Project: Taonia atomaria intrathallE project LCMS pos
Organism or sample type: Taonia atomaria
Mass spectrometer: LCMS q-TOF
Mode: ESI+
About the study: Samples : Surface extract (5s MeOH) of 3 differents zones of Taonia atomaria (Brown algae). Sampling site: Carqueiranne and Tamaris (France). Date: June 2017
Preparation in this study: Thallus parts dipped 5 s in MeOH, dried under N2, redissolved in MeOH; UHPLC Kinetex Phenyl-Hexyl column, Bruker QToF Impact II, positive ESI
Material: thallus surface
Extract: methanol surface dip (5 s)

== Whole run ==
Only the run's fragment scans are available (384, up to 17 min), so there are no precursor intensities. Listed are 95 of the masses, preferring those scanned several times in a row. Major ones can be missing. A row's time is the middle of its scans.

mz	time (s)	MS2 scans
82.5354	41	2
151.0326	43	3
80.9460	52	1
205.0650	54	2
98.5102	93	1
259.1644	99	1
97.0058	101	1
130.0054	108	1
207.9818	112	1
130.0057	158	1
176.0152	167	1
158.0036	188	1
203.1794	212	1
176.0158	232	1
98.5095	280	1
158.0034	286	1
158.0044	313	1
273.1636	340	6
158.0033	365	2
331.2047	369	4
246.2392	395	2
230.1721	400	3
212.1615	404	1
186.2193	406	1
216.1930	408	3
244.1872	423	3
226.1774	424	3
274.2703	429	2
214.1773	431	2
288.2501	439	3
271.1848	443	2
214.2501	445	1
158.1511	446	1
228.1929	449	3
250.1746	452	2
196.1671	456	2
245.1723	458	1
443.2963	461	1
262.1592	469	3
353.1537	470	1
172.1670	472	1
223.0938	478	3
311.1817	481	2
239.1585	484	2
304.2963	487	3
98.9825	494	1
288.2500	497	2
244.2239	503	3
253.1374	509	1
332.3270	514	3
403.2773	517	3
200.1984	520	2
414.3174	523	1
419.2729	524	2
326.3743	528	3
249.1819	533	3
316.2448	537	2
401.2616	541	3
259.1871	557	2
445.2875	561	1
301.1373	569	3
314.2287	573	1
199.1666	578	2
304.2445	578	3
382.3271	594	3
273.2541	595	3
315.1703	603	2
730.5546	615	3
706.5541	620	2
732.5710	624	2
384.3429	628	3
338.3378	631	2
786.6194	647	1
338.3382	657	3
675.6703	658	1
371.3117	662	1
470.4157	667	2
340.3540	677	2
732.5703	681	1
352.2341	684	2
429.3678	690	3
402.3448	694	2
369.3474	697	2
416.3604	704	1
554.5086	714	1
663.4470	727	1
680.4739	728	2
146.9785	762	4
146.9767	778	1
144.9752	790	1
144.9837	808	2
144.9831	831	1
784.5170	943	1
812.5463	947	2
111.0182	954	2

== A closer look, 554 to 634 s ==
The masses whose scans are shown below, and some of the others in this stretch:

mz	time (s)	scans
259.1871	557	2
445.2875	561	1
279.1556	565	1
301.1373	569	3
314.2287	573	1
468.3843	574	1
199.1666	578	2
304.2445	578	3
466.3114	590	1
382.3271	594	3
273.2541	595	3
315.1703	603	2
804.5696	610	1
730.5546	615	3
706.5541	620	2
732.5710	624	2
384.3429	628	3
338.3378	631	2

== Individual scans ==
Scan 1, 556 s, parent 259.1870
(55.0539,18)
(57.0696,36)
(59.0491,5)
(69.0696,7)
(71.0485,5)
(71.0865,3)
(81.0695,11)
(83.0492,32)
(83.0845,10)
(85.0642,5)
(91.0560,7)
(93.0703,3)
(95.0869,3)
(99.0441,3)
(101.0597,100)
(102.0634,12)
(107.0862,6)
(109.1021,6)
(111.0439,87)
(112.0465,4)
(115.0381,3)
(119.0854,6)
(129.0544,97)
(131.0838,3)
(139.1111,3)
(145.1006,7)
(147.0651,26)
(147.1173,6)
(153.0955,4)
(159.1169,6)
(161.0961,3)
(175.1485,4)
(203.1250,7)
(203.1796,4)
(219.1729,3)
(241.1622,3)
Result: Ion C14H27O4+, likely [M+H]+ of C14H26O4; structure open. Estimated probability 0.99. Class: Fatty Acyls.
Fragment ions: 159.1169 C12H15+ | 147.1173 C11H15+ | 147.0651 C6H11O4+ | 145.1006 C11H13+ | 129.0544 C6H9O3+ | 119.0854 C9H11+ | 111.0439 C6H7O2+ | 109.1021 C8H13+ | 107.0862 C8H11+ | 101.0597 C5H9O2+ | 85.0642 C5H9O+ | 83.0492 C5H7O+ | 81.0695 C6H9+ | 71.0485 C4H7O+ | 69.0696 C5H9+ | 59.0491 C3H7O+ | 57.0696 C4H9+ | 55.0539 C4H7+
Ranked candidates for C14H26O4 [M+H]+: Diisobutyl adipate, CC(C)COC(=O)CCCCC(=O)OCC(C)C 0.19 | dibutyladipate, CCCCOC(=O)CCCCC(=O)OCCCC 0.16 | not listed 0.65

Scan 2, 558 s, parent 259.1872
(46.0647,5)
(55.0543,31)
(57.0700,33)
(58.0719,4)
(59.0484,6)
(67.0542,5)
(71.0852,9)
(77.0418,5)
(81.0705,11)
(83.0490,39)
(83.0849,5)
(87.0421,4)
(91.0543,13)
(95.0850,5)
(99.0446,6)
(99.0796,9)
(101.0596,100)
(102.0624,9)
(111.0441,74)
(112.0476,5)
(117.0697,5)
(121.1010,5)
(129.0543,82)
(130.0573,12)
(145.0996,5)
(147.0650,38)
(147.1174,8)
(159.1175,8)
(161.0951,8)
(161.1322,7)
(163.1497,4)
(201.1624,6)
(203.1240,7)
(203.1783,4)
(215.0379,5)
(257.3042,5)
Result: Likely Mono(2-ethylhexyl) adipate, CCCCC(CC)COC(=O)CCCCC(=O)O or a close isomer (C14H26O4, [M+H]+). Estimated probability 0.79. Class: Fatty Acyls.
Fragment ions: 161.1322 C12H17+ | 159.1175 C12H15+ | 147.1174 C11H15+ | 147.0650 C6H11O4+ | 129.0543 C6H9O3+ | 121.1010 C9H13+ | 117.0697 C9H9+ | 111.0441 C6H7O2+ | 101.0596 C5H9O2+ | 99.0796 C6H11O+ | 99.0446 C5H7O2+ | 95.0850 C7H11+ | 91.0543 C7H7+ | 83.0849 C6H11+ | 83.0490 C5H7O+ | 81.0705 C6H9+ | 71.0852 C5H11+ | 67.0542 C5H7+ | 59.0484 C3H7O+ | 57.0700 C4H9+ | 55.0543 C4H7+
Ranked candidates for C14H26O4 [M+H]+: Mono(2-ethylhexyl) adipate, CCCCC(CC)COC(=O)CCCCC(=O)O 0.38 | Diisobutyl adipate, CC(C)COC(=O)CCCCC(=O)OCC(C)C 0.04 | not listed 0.58

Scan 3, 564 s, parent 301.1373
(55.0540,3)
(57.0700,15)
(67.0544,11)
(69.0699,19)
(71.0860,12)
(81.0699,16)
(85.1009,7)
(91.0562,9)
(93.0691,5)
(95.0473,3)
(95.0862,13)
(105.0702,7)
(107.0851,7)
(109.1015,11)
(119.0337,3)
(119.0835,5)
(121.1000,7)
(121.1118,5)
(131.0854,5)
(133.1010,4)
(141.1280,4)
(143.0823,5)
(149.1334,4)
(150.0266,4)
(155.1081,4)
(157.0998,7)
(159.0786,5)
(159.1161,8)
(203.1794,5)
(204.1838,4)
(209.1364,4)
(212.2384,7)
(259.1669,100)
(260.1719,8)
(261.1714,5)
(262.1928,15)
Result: The ion is C16H22NaO4+. Another ion of the same compound would help confirm this. Much of the strong signal is not assigned to this ion.

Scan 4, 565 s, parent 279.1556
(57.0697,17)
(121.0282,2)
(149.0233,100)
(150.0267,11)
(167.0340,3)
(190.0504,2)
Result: [M+H]+ of C16H22O4; a weak lead is Dibutyl phthalate, CCCCOC(=O)c1ccccc1C(=O)OCCCC or something close to it. Estimated probability 0.55. Class: Benzene and substituted derivatives.
Fragment ions: 149.0233 C8H5O3+ | 57.0697 C4H9+

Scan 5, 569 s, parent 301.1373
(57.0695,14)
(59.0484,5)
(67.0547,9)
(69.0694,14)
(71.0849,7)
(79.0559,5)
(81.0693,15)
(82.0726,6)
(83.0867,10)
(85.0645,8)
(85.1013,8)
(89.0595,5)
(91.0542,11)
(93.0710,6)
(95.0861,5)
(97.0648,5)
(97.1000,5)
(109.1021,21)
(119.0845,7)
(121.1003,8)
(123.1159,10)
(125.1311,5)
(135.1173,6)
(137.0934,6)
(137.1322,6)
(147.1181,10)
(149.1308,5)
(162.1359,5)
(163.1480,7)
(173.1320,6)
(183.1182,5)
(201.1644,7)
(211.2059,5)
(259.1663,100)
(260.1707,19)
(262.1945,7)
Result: Appears at about the same time as scan 4, and together they fit one molecule, C16H22O4, as [M+H]+ there and [M+Na]+ here. The ion is then C16H22NaO4+.

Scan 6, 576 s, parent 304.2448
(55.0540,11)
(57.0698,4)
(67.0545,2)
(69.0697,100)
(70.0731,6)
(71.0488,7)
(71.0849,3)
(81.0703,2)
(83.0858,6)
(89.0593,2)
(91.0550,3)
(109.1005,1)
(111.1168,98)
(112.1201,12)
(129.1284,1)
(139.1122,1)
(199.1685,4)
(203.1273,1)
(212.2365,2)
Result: Likely 2,2,4-Trimethyl-1,3-pentadienol diisobutyrate, CC(C)C(=O)OCC(C)(C)C(OC(=O)C(C)C)C(C)C (C16H30O4, [M+NH4]+). Estimated probability 0.84. Class: Carboxylic acids and derivatives.
Fragment ions: 111.1168 C8H15+ | 83.0858 C6H11+ | 71.0488 C4H7O+ from *C(=O)C(C)C | 69.0697 C5H9+ | 57.0698 C4H9+ | 55.0540 C4H7+
Ranked candidates for C16H30O4 [M+NH4]+: 2,2,4-Trimethyl-1,3-pentadienol diisobutyrate, CC(C)C(=O)OCC(C)(C)C(OC(=O)C(C)C)C(C)C 0.84 | (3-butanoyloxy-2,2,4-trimethylpentyl) butanoate, CCCC(=O)OCC(C)(C)C(OC(=O)CCC)C(C)C 0.04 | not listed 0.12

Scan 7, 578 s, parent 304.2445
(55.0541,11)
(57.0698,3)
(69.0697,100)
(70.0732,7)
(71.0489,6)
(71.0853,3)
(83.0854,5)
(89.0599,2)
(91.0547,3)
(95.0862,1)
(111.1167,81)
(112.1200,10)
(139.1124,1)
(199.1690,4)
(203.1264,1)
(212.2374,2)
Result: Likely 2,2,4-Trimethyl-1,3-pentadienol diisobutyrate, CC(C)C(=O)OCC(C)(C)C(OC(=O)C(C)C)C(C)C (C16H30O4, [M+NH4]+). Estimated probability 0.85. Class: Carboxylic acids and derivatives.
Fragment ions: 199.1690 C12H23O2+ | 111.1167 C8H15+ | 83.0854 C6H11+ | 71.0489 C4H7O+ from *C(=O)C(C)C | 69.0697 C5H9+ | 55.0541 C4H7+
Ranked candidates for C16H30O4 [M+NH4]+: 2,2,4-Trimethyl-1,3-pentadienol diisobutyrate, CC(C)C(=O)OCC(C)(C)C(OC(=O)C(C)C)C(C)C 0.85 | not listed 0.15

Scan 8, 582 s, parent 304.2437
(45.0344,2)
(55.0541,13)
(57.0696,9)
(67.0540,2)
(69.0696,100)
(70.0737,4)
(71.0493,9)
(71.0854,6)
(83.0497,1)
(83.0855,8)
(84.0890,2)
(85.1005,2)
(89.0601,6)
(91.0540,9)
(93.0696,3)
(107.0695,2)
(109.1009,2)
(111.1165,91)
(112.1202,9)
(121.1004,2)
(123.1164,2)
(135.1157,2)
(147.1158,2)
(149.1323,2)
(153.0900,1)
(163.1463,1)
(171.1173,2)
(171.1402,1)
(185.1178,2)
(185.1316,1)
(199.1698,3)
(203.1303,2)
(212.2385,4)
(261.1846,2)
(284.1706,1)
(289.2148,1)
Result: Likely 2,2,4-Trimethyl-1,3-pentadienol diisobutyrate, CC(C)C(=O)OCC(C)(C)C(OC(=O)C(C)C)C(C)C (C16H30O4, [M+NH4]+). Estimated probability 0.82. Class: Carboxylic acids and derivatives.
Fragment ions: 111.1165 C8H15+ | 91.0540 C7H7+ | 83.0855 C6H11+ | 71.0854 C5H11+ | 71.0493 C4H7O+ from *C(=O)C(C)C | 69.0696 C5H9+ | 57.0696 C4H9+ | 55.0541 C4H7+
Ranked candidates for C16H30O4 [M+NH4]+: 2,2,4-Trimethyl-1,3-pentadienol diisobutyrate, CC(C)C(=O)OCC(C)(C)C(OC(=O)C(C)C)C(C)C 0.82 | not listed 0.18

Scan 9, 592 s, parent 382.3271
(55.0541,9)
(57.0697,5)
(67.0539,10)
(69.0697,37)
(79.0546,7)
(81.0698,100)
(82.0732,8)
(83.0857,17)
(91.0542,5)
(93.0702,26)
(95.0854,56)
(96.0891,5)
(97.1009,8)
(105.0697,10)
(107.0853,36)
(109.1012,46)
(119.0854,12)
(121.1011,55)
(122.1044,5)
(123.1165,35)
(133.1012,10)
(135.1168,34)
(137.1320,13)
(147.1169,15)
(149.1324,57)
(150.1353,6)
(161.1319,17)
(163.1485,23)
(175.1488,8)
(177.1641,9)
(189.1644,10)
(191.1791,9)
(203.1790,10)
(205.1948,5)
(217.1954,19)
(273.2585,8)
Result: Ion C23H44NO3+, likely [M+NH4]+ of C23H40O3; structure open. Estimated probability 0.86. Class: Prenol lipids.
Fragment ions: 273.2585 C20H33+ | 205.1948 C15H25+ | 203.1790 C15H23+ | 191.1791 C14H23+ | 189.1644 C14H21+ | 177.1641 C13H21+ | 175.1488 C13H19+ | 163.1485 C12H19+ | 161.1319 C12H17+ | 149.1324 C11H17+ | 147.1169 C11H15+ | 137.1320 C10H17+ | 135.1168 C10H15+ | 133.1012 C10H13+ | 123.1165 C9H15+ | 121.1011 C9H13+ | 119.0854 C9H11+ | 109.1012 C8H13+ | 107.0853 C8H11+ | 105.0697 C8H9+ | 97.1009 C7H13+ | 95.0854 C7H11+ | 93.0702 C7H9+ | 91.0542 C7H7+ | 83.0857 C6H11+ | 81.0698 C6H9+ | 79.0546 C6H7+ | 69.0697 C5H9+ | 67.0539 C5H7+ | 57.0697 C4H9+ | 55.0541 C4H7+

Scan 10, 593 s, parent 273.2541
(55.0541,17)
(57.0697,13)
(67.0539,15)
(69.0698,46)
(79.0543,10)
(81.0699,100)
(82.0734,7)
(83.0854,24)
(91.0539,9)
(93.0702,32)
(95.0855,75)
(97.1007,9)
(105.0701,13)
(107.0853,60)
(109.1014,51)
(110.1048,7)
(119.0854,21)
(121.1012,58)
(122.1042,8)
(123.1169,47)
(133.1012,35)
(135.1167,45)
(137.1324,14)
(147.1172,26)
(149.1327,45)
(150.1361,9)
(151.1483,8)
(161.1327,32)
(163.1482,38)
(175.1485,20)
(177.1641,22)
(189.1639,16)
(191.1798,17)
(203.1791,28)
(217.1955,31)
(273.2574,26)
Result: The ion is C20H33+. Estimated probability 1.00.
Fragment ions: 273.2574 C20H33+ (precursor) | 217.1955 C16H25+ (C4H8 lost) | 203.1791 C15H23+ (C5H10 lost) | 191.1798 C14H23+ (C6H10 lost) | 189.1639 C14H21+ (C6H12 lost) | 177.1641 C13H21+ (C7H12 lost) | 175.1485 C13H19+ (C7H14 lost) | 163.1482 C12H19+ | 161.1327 C12H17+ | 151.1483 C11H19+ | 149.1327 C11H17+ | 147.1172 C11H15+ | 137.1324 C10H17+ | 135.1167 C10H15+ | 133.1012 C10H13+ | 123.1169 C9H15+ | 121.1012 C9H13+ | 119.0854 C9H11+ | 109.1014 C8H13+ | 107.0853 C8H11+ | 105.0701 C8H9+ | 97.1007 C7H13+ | 95.0855 C7H11+ | 93.0702 C7H9+ | 91.0539 C7H7+ | 83.0854 C6H11+ | 81.0699 C6H9+ | 79.0543 C6H7+ | 69.0698 C5H9+ | 67.0539 C5H7+ | 57.0697 C4H9+ | 55.0541 C4H7+

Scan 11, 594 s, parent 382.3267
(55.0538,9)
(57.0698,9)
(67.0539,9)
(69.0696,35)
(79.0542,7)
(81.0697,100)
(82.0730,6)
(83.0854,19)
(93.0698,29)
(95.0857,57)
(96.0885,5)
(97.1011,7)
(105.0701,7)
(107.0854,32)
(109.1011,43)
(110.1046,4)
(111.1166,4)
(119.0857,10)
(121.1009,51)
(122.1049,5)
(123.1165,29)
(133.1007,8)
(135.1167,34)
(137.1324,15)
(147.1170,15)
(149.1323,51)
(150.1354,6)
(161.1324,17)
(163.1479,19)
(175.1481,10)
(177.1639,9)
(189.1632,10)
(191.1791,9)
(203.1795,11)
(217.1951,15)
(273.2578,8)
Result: Ion C23H44NO3+, likely [M+NH4]+ of C23H40O3; structure open. Estimated probability 0.86. Class: Prenol lipids.
Fragment ions: 273.2578 C20H33+ | 203.1795 C15H23+ | 191.1791 C14H23+ | 189.1632 C14H21+ | 177.1639 C13H21+ | 175.1481 C13H19+ | 163.1479 C12H19+ | 161.1324 C12H17+ | 149.1323 C11H17+ | 147.1170 C11H15+ | 137.1324 C10H17+ | 135.1167 C10H15+ | 133.1007 C10H13+ | 123.1165 C9H15+ | 121.1009 C9H13+ | 119.0857 C9H11+ | 111.1166 C8H15+ | 109.1011 C8H13+ | 107.0854 C8H11+ | 105.0701 C8H9+ | 97.1011 C7H13+ | 95.0857 C7H11+ | 93.0698 C7H9+ | 83.0854 C6H11+ | 81.0697 C6H9+ | 79.0542 C6H7+ | 69.0696 C5H9+ | 67.0539 C5H7+ | 57.0698 C4H9+ | 55.0538 C4H7+

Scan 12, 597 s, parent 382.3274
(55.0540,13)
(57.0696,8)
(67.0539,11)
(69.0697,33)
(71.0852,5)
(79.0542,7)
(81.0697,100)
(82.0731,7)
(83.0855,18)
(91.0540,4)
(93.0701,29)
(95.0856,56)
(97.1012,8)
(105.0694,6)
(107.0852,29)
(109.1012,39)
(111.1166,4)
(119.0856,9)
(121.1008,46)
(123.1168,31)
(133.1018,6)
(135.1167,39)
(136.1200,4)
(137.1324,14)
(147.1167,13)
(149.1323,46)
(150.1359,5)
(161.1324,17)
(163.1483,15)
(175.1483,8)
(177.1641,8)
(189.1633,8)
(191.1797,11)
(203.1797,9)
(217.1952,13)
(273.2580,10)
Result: Ion C23H44NO3+, likely [M+NH4]+ of C23H40O3; structure open. Estimated probability 0.86. Class: Prenol lipids.
Fragment ions: 273.2580 C20H33+ | 203.1797 C15H23+ | 191.1797 C14H23+ | 189.1633 C14H21+ | 177.1641 C13H21+ | 175.1483 C13H19+ | 163.1483 C12H19+ | 161.1324 C12H17+ | 149.1323 C11H17+ | 147.1167 C11H15+ | 137.1324 C10H17+ | 135.1167 C10H15+ | 133.1018 C10H13+ | 123.1168 C9H15+ | 121.1008 C9H13+ | 119.0856 C9H11+ | 111.1166 C8H15+ | 109.1012 C8H13+ | 107.0852 C8H11+ | 105.0694 C8H9+ | 97.1012 C7H13+ | 95.0856 C7H11+ | 93.0701 C7H9+ | 83.0855 C6H11+ | 81.0697 C6H9+ | 79.0542 C6H7+ | 71.0852 C5H11+ | 69.0697 C5H9+ | 67.0539 C5H7+ | 57.0696 C4H9+ | 55.0540 C4H7+

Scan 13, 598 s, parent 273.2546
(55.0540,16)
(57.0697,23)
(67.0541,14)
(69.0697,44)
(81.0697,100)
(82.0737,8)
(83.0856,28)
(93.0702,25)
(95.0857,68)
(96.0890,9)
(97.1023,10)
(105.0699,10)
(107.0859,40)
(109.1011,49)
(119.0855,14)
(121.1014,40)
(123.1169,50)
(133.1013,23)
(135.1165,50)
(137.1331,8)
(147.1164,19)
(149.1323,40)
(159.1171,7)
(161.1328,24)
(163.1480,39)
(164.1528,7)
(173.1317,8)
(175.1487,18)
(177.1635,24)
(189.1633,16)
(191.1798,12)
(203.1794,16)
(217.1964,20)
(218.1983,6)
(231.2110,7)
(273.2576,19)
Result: The ion is C20H33+. Estimated probability 1.00.
Fragment ions: 273.2576 C20H33+ (precursor) | 231.2110 C17H27+ (C3H6 lost) | 203.1794 C15H23+ (C5H10 lost) | 191.1798 C14H23+ (C6H10 lost) | 189.1633 C14H21+ (C6H12 lost) | 177.1635 C13H21+ (C7H12 lost) | 175.1487 C13H19+ (C7H14 lost) | 173.1317 C13H17+ | 163.1480 C12H19+ | 161.1328 C12H17+ | 159.1171 C12H15+ | 149.1323 C11H17+ | 147.1164 C11H15+ | 137.1331 C10H17+ | 135.1165 C10H15+ | 133.1013 C10H13+ | 123.1169 C9H15+ | 121.1014 C9H13+ | 119.0855 C9H11+ | 109.1011 C8H13+ | 107.0859 C8H11+ | 105.0699 C8H9+ | 95.0857 C7H11+ | 93.0702 C7H9+ | 83.0856 C6H11+ | 81.0697 C6H9+ | 69.0697 C5H9+ | 67.0541 C5H7+ | 57.0697 C4H9+ | 55.0540 C4H7+

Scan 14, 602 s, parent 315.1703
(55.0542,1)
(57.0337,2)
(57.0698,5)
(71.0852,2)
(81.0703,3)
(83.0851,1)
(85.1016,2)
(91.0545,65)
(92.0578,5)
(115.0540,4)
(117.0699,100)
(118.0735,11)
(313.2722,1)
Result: The ion is C23H23O+. Estimated probability 0.97.
Fragment ions: 117.0699 C9H9+ | 91.0545 C7H7+ | 57.0698 C4H9+
Ranked candidates for C23H22O [M+H]+: 1,3,5-triphenylpentan-1-one, O=C(CC(CCc1ccccc1)c1ccccc1)c1ccccc1 0.33 | not listed 0.67

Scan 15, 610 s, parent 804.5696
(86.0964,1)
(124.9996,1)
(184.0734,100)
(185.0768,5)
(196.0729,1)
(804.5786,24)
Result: Best ion formula, uncertain: C43H83NO10P+. Estimated probability 0.63.
Fragment ions: 804.5786 C43H83NO10P+ (precursor) | 184.0734 C5H15NO4P+

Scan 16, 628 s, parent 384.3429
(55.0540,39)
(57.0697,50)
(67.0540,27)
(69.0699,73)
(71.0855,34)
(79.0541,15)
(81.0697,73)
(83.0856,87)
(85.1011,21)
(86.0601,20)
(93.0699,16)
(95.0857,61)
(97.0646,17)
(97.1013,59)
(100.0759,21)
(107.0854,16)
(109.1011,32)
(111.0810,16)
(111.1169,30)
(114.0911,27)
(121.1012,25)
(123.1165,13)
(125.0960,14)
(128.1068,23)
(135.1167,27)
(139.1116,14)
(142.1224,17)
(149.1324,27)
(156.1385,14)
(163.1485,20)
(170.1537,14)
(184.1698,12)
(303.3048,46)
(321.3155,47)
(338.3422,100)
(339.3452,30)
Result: Ion C23H46NO3+, likely [M+H]+ of C23H45NO3; structure open. Estimated probability 0.98.
Fragment ions: 338.3422 C22H44NO+ (CH2O2 lost) | 321.3155 C22H41O+ (CH5NO2 lost) | 303.3048 C22H39+ | 184.1698 C11H22NO+ | 170.1537 C10H20NO+ | 163.1485 C12H19+ | 156.1385 C9H18NO+ | 149.1324 C11H17+ | 142.1224 C8H16NO+ | 139.1116 C9H15O+ | 135.1167 C10H15+ | 128.1068 C7H14NO+ | 125.0960 C8H13O+ | 123.1165 C9H15+ | 121.1012 C9H13+ | 114.0911 C6H12NO+ | 111.1169 C8H15+ | 111.0810 C7H11O+ | 109.1011 C8H13+ | 107.0854 C8H11+ | 100.0759 C5H10NO+ | 97.1013 C7H13+ | 97.0646 C6H9O+ | 95.0857 C7H11+ | 93.0699 C7H9+ | 86.0601 C4H8NO+ | 85.1011 C6H13+ | 83.0856 C6H11+ | 81.0697 C6H9+ | 79.0541 C6H7+ | 71.0855 C5H11+ | 69.0699 C5H9+ | 67.0540 C5H7+ | 57.0697 C4H9+ | 55.0540 C4H7+

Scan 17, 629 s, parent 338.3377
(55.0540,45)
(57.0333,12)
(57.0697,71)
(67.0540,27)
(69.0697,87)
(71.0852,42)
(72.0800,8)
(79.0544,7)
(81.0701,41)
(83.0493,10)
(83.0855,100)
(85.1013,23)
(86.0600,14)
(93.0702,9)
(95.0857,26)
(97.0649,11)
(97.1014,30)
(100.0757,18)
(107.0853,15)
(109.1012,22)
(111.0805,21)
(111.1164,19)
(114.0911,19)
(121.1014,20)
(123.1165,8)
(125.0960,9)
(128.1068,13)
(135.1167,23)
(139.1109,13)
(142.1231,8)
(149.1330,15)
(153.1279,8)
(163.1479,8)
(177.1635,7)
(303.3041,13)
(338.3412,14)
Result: A weak lead: FA 22:1 amide, C22H43NO, [M+H]+. Estimated probability 0.51.
Fragment ions: 338.3412 C22H44NO+ (precursor) | 303.3041 C22H39+ (H2O + NH3 lost) | 177.1635 C13H21+ | 163.1479 C12H19+ | 153.1279 C10H17O+ | 149.1330 C11H17+ | 142.1231 C8H16NO+ | 139.1109 C9H15O+ | 135.1167 C10H15+ | 128.1068 C7H14NO+ | 125.0960 C8H13O+ | 123.1165 C9H15+ | 121.1014 C9H13+ | 114.0911 C6H12NO+ | 111.1164 C8H15+ | 111.0805 C7H11O+ | 109.1012 C8H13+ | 107.0853 C8H11+ | 100.0757 C5H10NO+ | 97.1014 C7H13+ | 97.0649 C6H9O+ | 95.0857 C7H11+ | 93.0702 C7H9+ | 86.0600 C4H8NO+ | 85.1013 C6H13+ | 83.0855 C6H11+ | 83.0493 C5H7O+ | 81.0701 C6H9+ | 79.0544 C6H7+ | 72.0800 C4H10N+ | 71.0852 C5H11+ | 69.0697 C5H9+ | 67.0540 C5H7+ | 57.0697 C4H9+ | 57.0333 C3H5O+ | 55.0540 C4H7+

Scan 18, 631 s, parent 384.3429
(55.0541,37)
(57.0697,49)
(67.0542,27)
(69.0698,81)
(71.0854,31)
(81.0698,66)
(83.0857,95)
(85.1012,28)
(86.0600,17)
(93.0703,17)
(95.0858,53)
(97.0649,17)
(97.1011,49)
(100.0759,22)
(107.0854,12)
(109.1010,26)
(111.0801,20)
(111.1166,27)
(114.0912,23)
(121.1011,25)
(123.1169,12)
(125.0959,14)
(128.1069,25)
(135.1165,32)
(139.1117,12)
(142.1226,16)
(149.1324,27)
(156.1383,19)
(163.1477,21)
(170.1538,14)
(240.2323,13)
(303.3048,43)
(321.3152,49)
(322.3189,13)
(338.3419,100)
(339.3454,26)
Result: Ion C23H46NO3+, likely [M+H]+ of C23H45NO3; structure open. Estimated probability 0.98.
Fragment ions: 338.3419 C22H44NO+ (CH2O2 lost) | 321.3152 C22H41O+ (CH5NO2 lost) | 303.3048 C22H39+ | 240.2323 C15H30NO+ | 170.1538 C10H20NO+ | 163.1477 C12H19+ | 156.1383 C9H18NO+ | 149.1324 C11H17+ | 142.1226 C8H16NO+ | 139.1117 C9H15O+ | 135.1165 C10H15+ | 128.1069 C7H14NO+ | 125.0959 C8H13O+ | 123.1169 C9H15+ | 121.1011 C9H13+ | 114.0912 C6H12NO+ | 111.1166 C8H15+ | 111.0801 C7H11O+ | 109.1010 C8H13+ | 107.0854 C8H11+ | 100.0759 C5H10NO+ | 97.1011 C7H13+ | 97.0649 C6H9O+ | 95.0858 C7H11+ | 93.0703 C7H9+ | 86.0600 C4H8NO+ | 85.1012 C6H13+ | 83.0857 C6H11+ | 81.0698 C6H9+ | 71.0854 C5H11+ | 69.0698 C5H9+ | 67.0542 C5H7+ | 57.0697 C4H9+ | 55.0541 C4H7+

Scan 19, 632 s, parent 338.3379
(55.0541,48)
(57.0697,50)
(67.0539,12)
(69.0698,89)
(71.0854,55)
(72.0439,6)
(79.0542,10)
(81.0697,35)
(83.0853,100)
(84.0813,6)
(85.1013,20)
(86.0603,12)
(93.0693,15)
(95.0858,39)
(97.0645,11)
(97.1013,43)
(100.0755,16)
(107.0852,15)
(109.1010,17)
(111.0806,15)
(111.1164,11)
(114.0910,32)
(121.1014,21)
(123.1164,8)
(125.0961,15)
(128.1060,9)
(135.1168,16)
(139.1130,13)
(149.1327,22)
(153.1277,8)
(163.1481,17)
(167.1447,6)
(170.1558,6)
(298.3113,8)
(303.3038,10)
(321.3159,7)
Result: Ion C22H44NO+, likely [M+H]+ of C22H43NO; structure open. Estimated probability 0.97. Class: Fatty Acyls.
Fragment ions: 321.3159 C22H41O+ (NH3 lost) | 303.3038 C22H39+ (H2O + NH3 lost) | 298.3113 C19H40NO+ (C3H4 lost) | 163.1481 C12H19+ | 153.1277 C10H17O+ | 149.1327 C11H17+ | 135.1168 C10H15+ | 128.1060 C7H14NO+ | 125.0961 C8H13O+ | 123.1164 C9H15+ | 121.1014 C9H13+ | 114.0910 C6H12NO+ | 111.1164 C8H15+ | 111.0806 C7H11O+ | 109.1010 C8H13+ | 107.0852 C8H11+ | 100.0755 C5H10NO+ | 97.1013 C7H13+ | 97.0645 C6H9O+ | 95.0858 C7H11+ | 93.0693 C7H9+ | 86.0603 C4H8NO+ | 85.1013 C6H13+ | 84.0813 C5H10N+ | 83.0853 C6H11+ | 81.0697 C6H9+ | 79.0542 C6H7+ | 72.0439 C3H6NO+ | 71.0854 C5H11+ | 69.0698 C5H9+ | 67.0539 C5H7+ | 57.0697 C4H9+ | 55.0541 C4H7+

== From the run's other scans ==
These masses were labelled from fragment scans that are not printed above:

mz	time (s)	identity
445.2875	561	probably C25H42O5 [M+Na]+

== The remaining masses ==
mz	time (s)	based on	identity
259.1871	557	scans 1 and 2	likely Mono(2-ethylhexyl) adipate or an isomer, C14H26O4 [M+H]+, usually a lab contaminant
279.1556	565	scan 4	tentatively Dibutyl phthalate or an isomer, C16H22O4 [M+H]+, usually a lab contaminant
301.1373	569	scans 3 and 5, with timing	probably [M+Na]+ of the molecule that gives 279.1556 (tentatively Dibutyl phthalate or an isomer), usually a lab contaminant
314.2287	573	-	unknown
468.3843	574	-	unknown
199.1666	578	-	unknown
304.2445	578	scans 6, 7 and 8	likely 2,2,4-Trimethyl-1,3-pentadienol diisobutyrate, C16H30O4 [M+NH4]+, usually a lab contaminant
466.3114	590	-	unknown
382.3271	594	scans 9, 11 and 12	probably C23H40O3 [M+NH4]+
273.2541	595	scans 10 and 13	C20H33+
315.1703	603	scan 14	C23H23O+
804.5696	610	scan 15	tentatively C43H83NO10P+
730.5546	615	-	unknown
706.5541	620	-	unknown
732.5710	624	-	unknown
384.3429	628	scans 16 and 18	probably C23H45NO3 [M+H]+
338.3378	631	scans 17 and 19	tentatively FA 22:1 amide, C22H43NO [M+H]+, usually a lab contaminant

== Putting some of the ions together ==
- At 565 s, 2 masses probably come from one molecule, tentatively Dibutyl phthalate or an isomer (C16H22O4), usually a lab contaminant: 279.1556 [M+H]+ and 301.1373 [M+Na]+.